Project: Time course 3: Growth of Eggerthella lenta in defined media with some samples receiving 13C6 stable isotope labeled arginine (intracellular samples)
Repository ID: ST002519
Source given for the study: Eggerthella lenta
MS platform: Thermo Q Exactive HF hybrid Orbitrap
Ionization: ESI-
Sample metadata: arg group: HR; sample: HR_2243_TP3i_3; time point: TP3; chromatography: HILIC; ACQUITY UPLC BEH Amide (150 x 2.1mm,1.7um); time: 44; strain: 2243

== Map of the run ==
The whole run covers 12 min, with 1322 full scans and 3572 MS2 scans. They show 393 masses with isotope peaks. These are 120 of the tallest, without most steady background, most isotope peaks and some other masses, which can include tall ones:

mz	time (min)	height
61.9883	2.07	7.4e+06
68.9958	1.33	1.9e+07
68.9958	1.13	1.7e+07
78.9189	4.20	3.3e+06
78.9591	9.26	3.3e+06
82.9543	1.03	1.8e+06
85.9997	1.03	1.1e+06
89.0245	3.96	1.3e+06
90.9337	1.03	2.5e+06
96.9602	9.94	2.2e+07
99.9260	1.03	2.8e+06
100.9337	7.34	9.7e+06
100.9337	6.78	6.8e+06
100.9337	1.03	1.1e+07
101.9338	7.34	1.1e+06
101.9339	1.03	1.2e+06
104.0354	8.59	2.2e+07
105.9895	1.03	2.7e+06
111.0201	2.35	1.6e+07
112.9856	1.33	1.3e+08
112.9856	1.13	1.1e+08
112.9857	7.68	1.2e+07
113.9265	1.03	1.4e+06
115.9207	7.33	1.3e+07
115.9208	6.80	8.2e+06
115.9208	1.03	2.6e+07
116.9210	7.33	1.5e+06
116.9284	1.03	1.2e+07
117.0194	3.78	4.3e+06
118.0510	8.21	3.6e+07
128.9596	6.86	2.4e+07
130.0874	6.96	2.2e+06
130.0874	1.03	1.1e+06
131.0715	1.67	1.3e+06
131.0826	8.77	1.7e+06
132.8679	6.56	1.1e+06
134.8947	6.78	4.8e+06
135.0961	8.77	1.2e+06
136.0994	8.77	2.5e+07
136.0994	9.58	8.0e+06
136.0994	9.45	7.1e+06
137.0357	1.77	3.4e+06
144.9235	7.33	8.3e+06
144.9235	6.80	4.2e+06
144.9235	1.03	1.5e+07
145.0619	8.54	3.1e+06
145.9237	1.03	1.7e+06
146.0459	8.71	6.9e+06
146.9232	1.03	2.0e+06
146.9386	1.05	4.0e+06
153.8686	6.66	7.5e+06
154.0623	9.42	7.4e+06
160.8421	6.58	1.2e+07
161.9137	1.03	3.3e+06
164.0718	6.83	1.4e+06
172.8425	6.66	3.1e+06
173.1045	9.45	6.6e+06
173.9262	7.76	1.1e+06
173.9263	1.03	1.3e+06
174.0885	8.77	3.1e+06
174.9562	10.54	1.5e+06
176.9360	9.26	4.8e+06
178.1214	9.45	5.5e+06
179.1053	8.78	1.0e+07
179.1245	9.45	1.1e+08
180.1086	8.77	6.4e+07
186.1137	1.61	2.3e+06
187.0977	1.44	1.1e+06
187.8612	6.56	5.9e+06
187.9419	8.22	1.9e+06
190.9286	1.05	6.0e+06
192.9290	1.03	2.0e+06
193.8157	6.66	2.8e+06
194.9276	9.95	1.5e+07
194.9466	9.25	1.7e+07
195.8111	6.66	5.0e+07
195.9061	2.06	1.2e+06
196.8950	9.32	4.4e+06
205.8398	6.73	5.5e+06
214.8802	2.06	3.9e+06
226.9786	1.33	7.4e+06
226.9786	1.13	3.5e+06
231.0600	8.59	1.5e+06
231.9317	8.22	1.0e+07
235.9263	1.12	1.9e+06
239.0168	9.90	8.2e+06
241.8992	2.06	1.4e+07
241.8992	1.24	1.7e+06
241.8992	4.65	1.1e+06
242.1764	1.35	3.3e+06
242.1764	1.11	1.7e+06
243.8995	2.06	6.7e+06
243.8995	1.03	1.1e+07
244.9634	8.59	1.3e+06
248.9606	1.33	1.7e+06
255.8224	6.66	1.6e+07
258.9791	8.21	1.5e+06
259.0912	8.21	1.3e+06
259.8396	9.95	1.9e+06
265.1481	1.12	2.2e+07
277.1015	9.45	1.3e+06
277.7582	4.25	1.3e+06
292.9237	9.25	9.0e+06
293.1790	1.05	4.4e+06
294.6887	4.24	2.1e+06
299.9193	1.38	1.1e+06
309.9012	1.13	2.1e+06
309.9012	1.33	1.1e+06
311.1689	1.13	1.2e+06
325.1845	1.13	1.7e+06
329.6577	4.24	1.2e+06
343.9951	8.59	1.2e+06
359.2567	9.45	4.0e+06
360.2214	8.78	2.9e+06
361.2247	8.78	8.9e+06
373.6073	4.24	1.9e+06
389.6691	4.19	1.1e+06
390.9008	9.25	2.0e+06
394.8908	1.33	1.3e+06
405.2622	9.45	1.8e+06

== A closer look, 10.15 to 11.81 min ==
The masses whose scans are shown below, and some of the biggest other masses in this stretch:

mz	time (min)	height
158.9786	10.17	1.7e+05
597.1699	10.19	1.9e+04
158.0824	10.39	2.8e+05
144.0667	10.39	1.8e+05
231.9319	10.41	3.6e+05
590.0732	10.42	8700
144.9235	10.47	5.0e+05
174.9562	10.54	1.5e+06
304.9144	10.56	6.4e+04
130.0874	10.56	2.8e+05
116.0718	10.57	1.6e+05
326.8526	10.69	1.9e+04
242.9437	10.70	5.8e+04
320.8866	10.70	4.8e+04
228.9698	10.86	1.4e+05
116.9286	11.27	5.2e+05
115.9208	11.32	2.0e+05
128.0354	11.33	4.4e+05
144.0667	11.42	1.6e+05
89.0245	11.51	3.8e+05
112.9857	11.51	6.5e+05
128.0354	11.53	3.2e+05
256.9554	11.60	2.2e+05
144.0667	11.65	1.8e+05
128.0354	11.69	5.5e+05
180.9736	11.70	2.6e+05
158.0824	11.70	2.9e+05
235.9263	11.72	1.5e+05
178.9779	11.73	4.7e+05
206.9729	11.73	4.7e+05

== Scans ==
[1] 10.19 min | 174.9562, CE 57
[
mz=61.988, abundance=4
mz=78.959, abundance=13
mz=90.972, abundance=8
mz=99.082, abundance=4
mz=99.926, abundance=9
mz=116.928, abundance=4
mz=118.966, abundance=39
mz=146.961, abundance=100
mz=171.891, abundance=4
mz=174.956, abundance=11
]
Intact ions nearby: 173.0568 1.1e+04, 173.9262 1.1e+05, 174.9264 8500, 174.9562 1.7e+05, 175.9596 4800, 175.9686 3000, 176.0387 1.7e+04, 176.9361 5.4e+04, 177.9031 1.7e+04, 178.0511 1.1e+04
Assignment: Likely calcium adduct ion: CaC3H3O6-.

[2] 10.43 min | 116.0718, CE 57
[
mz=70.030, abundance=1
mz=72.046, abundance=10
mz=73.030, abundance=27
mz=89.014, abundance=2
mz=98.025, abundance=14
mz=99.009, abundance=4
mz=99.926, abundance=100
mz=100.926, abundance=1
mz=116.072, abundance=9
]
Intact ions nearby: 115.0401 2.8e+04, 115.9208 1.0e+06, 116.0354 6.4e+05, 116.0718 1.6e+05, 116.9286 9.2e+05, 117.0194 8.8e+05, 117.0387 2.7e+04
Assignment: Ion C5H10NO2-, likely [M-H]- of C5H11NO2; structure open. Some main peaks are unassigned, so the spectrum may be mixed. The spectrum may be mixed.

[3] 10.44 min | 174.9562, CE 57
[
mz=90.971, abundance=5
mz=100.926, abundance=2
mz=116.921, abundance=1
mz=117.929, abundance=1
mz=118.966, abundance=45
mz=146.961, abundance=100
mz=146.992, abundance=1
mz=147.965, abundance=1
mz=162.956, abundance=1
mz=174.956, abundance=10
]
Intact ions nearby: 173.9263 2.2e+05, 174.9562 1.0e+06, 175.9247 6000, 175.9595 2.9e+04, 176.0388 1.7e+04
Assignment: Likely calcium adduct ion: CaC3H3O6-.

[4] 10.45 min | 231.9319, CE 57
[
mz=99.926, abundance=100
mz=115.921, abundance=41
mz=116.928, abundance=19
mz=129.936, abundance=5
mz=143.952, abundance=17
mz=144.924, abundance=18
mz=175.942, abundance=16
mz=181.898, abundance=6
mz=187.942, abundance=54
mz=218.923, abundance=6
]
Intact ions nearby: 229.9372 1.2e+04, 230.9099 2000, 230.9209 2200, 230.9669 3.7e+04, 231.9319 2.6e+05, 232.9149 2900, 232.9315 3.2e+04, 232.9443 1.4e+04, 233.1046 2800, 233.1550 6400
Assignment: Likely inorganic or metal-containing ion.

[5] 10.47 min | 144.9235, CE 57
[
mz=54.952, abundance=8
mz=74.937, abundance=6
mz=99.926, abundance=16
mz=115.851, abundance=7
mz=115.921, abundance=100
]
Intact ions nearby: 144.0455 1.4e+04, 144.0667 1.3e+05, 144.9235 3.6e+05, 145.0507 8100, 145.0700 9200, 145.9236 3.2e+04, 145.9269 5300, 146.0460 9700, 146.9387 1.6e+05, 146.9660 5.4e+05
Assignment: Likely inorganic or metal-containing ion. A better scan would help confirm this.

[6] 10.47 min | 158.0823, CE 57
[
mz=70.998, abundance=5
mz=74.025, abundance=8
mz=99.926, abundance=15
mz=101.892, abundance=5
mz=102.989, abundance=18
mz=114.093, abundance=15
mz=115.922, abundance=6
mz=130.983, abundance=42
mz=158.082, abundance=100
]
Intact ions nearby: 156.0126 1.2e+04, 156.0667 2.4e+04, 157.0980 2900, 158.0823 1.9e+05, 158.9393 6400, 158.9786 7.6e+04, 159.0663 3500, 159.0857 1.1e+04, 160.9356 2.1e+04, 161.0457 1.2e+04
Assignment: Ion C7H12NO3-, likely [M-H]- of C7H13NO3; structure open.

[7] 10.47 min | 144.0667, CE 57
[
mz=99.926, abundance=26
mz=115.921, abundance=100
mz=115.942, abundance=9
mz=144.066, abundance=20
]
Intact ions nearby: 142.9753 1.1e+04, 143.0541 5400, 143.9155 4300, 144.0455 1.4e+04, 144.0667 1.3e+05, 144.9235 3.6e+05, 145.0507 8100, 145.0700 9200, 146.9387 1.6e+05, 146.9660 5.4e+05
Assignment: Tentative composition C6H10NO3-. A better scan would help confirm this. Some main peaks are unassigned, so the spectrum may be mixed.

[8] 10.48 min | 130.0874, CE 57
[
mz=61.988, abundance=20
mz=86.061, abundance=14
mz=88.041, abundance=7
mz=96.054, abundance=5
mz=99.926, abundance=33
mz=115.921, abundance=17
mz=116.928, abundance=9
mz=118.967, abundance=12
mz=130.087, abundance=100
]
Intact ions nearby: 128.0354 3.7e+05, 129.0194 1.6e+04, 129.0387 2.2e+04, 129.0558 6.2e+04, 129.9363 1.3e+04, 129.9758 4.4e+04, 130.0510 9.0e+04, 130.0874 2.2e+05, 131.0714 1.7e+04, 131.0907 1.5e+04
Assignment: Tentative composition C6H12NO2-.

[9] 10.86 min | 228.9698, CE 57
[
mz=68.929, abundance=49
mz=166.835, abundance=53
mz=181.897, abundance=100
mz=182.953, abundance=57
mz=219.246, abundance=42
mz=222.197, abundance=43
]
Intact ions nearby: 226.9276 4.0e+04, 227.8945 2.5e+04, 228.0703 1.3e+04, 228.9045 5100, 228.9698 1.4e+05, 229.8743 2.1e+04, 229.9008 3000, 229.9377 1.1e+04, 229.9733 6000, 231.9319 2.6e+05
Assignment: Likely inorganic or metal-containing ion.

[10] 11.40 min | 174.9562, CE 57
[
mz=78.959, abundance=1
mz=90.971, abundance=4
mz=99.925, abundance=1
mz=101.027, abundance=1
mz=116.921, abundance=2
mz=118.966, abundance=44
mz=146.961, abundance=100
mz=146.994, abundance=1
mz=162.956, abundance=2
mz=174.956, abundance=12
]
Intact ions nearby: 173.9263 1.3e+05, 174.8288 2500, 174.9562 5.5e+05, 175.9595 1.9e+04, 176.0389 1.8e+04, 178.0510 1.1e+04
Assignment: Likely calcium adduct ion: CaC3H3O6-.

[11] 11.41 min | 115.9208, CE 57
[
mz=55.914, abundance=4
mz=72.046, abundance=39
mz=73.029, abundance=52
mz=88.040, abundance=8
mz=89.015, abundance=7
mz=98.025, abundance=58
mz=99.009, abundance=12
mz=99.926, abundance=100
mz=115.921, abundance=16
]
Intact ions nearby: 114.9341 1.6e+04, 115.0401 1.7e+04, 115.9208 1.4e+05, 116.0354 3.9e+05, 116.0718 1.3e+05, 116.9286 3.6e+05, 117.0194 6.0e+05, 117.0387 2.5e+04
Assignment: Not annotated. The spectrum may be mixed.

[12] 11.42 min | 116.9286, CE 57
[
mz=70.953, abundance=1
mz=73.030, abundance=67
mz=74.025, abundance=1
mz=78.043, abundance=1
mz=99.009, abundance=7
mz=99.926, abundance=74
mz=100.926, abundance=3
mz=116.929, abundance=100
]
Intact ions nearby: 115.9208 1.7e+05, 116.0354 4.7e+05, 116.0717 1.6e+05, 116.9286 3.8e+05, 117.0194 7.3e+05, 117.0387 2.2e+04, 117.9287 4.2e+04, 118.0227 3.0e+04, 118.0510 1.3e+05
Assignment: Unassigned. The spectrum may be mixed.

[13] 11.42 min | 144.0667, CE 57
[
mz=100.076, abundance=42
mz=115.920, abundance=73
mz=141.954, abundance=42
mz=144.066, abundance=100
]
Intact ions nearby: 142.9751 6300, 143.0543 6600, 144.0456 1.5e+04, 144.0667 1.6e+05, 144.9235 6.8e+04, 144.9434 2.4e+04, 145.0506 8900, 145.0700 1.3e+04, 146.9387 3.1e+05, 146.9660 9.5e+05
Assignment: Composition C6H10NO3-; not identified further.

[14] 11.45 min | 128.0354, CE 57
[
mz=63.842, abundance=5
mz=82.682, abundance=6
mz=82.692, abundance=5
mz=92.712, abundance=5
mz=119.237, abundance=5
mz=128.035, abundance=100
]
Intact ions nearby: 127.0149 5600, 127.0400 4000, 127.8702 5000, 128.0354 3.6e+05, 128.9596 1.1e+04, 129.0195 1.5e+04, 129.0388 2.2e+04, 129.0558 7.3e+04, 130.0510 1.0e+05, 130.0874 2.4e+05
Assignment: Tentative composition C5H6NO3-. A better scan would help confirm this.

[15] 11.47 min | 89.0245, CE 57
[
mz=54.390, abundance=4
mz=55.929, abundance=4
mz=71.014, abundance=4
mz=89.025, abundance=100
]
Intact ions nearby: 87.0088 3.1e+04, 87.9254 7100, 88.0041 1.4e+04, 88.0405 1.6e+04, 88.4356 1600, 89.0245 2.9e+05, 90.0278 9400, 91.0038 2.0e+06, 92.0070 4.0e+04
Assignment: Ion C3H5O3-, likely [M-H]- of C3H6O3; structure open.

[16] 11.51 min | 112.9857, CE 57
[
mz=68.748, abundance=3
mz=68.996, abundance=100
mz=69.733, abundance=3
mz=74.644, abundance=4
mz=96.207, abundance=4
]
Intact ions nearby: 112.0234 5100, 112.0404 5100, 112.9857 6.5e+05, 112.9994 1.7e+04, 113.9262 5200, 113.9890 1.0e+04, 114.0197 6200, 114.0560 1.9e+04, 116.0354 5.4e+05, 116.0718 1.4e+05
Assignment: [M-H]- of C2HF3O2, probably Trifluoroacetic acid, O=C(O)C(F)(F)F. A better scan would help confirm this.
Structure candidates for C2HF3O2 [M-H]-, most likely first:
- Trifluoroacetic acid, O=C(O)C(F)(F)F: 0.72
- 2,2-difluoro-2-hydroxyacetyl fluoride, O=C(F)C(O)(F)F: 0.03
- other: 0.25
Peaks:
- 68.996 CF3- loss of CO2

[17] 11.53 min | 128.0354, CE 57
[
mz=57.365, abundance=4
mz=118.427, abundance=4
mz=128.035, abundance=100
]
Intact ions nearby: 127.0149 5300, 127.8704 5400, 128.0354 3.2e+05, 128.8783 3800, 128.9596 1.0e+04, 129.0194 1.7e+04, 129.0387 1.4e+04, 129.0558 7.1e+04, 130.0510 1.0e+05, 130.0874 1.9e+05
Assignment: Composition C5H6NO3-; not identified further. A better scan would help confirm this.

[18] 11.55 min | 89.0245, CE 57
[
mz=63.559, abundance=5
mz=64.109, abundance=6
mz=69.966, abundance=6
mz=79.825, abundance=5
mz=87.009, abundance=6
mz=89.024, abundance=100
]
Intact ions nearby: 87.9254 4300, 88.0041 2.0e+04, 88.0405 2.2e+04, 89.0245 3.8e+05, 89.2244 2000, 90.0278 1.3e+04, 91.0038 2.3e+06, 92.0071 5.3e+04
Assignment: Ion C3H5O3-, likely [M-H]- of C3H6O3; structure open.

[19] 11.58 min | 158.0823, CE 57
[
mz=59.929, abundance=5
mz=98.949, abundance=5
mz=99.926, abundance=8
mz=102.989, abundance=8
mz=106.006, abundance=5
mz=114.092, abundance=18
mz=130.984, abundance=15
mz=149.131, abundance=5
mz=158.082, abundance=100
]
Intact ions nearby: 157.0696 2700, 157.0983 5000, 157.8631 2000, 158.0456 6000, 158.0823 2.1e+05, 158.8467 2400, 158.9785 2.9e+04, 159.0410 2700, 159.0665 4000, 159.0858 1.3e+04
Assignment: Ion C7H12NO3-, likely [M-H]- of C7H13NO3; structure open.

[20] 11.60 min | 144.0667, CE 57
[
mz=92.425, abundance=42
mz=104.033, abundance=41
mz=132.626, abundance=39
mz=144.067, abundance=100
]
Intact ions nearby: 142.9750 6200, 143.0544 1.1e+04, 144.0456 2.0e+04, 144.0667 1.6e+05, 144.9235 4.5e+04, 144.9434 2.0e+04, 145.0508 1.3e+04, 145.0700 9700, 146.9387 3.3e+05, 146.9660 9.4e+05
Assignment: Composition C6H10NO3-; not identified further. A better scan would help confirm this.

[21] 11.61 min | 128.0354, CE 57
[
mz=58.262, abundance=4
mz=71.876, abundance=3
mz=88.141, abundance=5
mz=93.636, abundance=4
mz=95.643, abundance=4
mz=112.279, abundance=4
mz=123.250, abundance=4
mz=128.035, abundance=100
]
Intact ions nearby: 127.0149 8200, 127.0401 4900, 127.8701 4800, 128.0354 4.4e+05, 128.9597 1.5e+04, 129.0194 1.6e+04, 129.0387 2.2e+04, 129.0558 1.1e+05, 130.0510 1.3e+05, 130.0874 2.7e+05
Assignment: Tentative composition C5H6NO3-. A better scan would help confirm this.

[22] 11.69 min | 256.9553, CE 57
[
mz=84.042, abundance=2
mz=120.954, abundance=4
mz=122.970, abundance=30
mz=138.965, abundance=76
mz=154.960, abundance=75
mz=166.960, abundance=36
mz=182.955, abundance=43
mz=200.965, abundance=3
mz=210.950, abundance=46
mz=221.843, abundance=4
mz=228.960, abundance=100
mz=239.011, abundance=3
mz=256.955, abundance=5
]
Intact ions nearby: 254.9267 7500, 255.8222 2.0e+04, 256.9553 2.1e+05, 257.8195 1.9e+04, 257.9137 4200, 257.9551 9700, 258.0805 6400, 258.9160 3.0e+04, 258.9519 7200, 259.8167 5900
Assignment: Likely inorganic or metal-containing ion.

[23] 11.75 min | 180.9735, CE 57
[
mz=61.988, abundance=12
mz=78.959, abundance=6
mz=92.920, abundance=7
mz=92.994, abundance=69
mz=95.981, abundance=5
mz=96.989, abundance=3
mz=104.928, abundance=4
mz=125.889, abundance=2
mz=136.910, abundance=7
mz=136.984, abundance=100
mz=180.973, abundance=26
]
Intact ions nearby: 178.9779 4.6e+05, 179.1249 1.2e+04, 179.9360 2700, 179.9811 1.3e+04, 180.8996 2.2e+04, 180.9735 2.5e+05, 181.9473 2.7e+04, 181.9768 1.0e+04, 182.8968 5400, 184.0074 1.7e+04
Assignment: Likely inorganic or metal-containing ion.

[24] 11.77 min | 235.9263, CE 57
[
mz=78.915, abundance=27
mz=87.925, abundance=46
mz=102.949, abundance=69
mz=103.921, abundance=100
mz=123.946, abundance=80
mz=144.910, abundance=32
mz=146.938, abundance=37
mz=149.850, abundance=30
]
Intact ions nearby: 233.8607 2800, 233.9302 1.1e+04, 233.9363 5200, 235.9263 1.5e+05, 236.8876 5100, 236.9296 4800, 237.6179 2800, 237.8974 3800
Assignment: Likely inorganic or metal-containing ion.

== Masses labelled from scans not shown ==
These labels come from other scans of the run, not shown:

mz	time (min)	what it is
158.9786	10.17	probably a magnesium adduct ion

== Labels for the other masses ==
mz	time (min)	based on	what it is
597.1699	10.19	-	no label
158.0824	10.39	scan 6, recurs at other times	probably C7H13NO3 [M-H]- (perhaps background, or a peak's tail)
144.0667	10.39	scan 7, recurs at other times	tentatively C6H10NO3- (the spectrum may be mixed) (perhaps background, or a peak's tail)
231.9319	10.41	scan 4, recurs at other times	probably an inorganic or metal-containing ion (perhaps background, or a peak's tail)
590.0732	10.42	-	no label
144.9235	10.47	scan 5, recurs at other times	probably an inorganic or metal-containing ion (perhaps background, or a peak's tail)
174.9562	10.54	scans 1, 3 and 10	probably a calcium adduct ion
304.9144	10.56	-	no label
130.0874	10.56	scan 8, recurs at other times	tentatively C6H12NO2- (perhaps background, or a peak's tail)
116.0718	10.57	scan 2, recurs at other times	probably C5H11NO2 [M-H]- (the spectrum may be mixed) (perhaps background, or a peak's tail)
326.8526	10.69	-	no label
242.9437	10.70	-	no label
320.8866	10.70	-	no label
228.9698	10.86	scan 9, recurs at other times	probably an inorganic or metal-containing ion (perhaps background, or a peak's tail)
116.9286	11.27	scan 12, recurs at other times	no label (perhaps background, or a peak's tail)
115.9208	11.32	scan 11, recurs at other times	no label (perhaps background, or a peak's tail)
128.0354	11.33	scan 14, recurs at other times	tentatively C5H6NO3- (perhaps background, or a peak's tail)
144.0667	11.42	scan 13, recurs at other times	probably C6H10NO3- (perhaps background, or a peak's tail)
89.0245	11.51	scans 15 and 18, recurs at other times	probably C3H6O3 [M-H]- (perhaps background, or a peak's tail)
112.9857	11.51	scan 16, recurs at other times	likely Trifluoroacetic acid, C2HF3O2 [M-H]-, usually a lab contaminant (perhaps background, or a peak's tail)
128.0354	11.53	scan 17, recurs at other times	probably C5H6NO3- (perhaps background, or a peak's tail)
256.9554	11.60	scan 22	probably an inorganic or metal-containing ion
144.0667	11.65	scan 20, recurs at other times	probably C6H10NO3- (perhaps background, or a peak's tail)
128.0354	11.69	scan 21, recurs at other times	tentatively C5H6NO3- (perhaps background, or a peak's tail)
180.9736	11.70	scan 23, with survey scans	probably an isotope peak of 178.9779
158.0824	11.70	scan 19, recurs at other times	probably C7H13NO3 [M-H]- (perhaps background, or a peak's tail)
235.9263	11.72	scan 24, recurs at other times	probably an inorganic or metal-containing ion (perhaps background, or a peak's tail)
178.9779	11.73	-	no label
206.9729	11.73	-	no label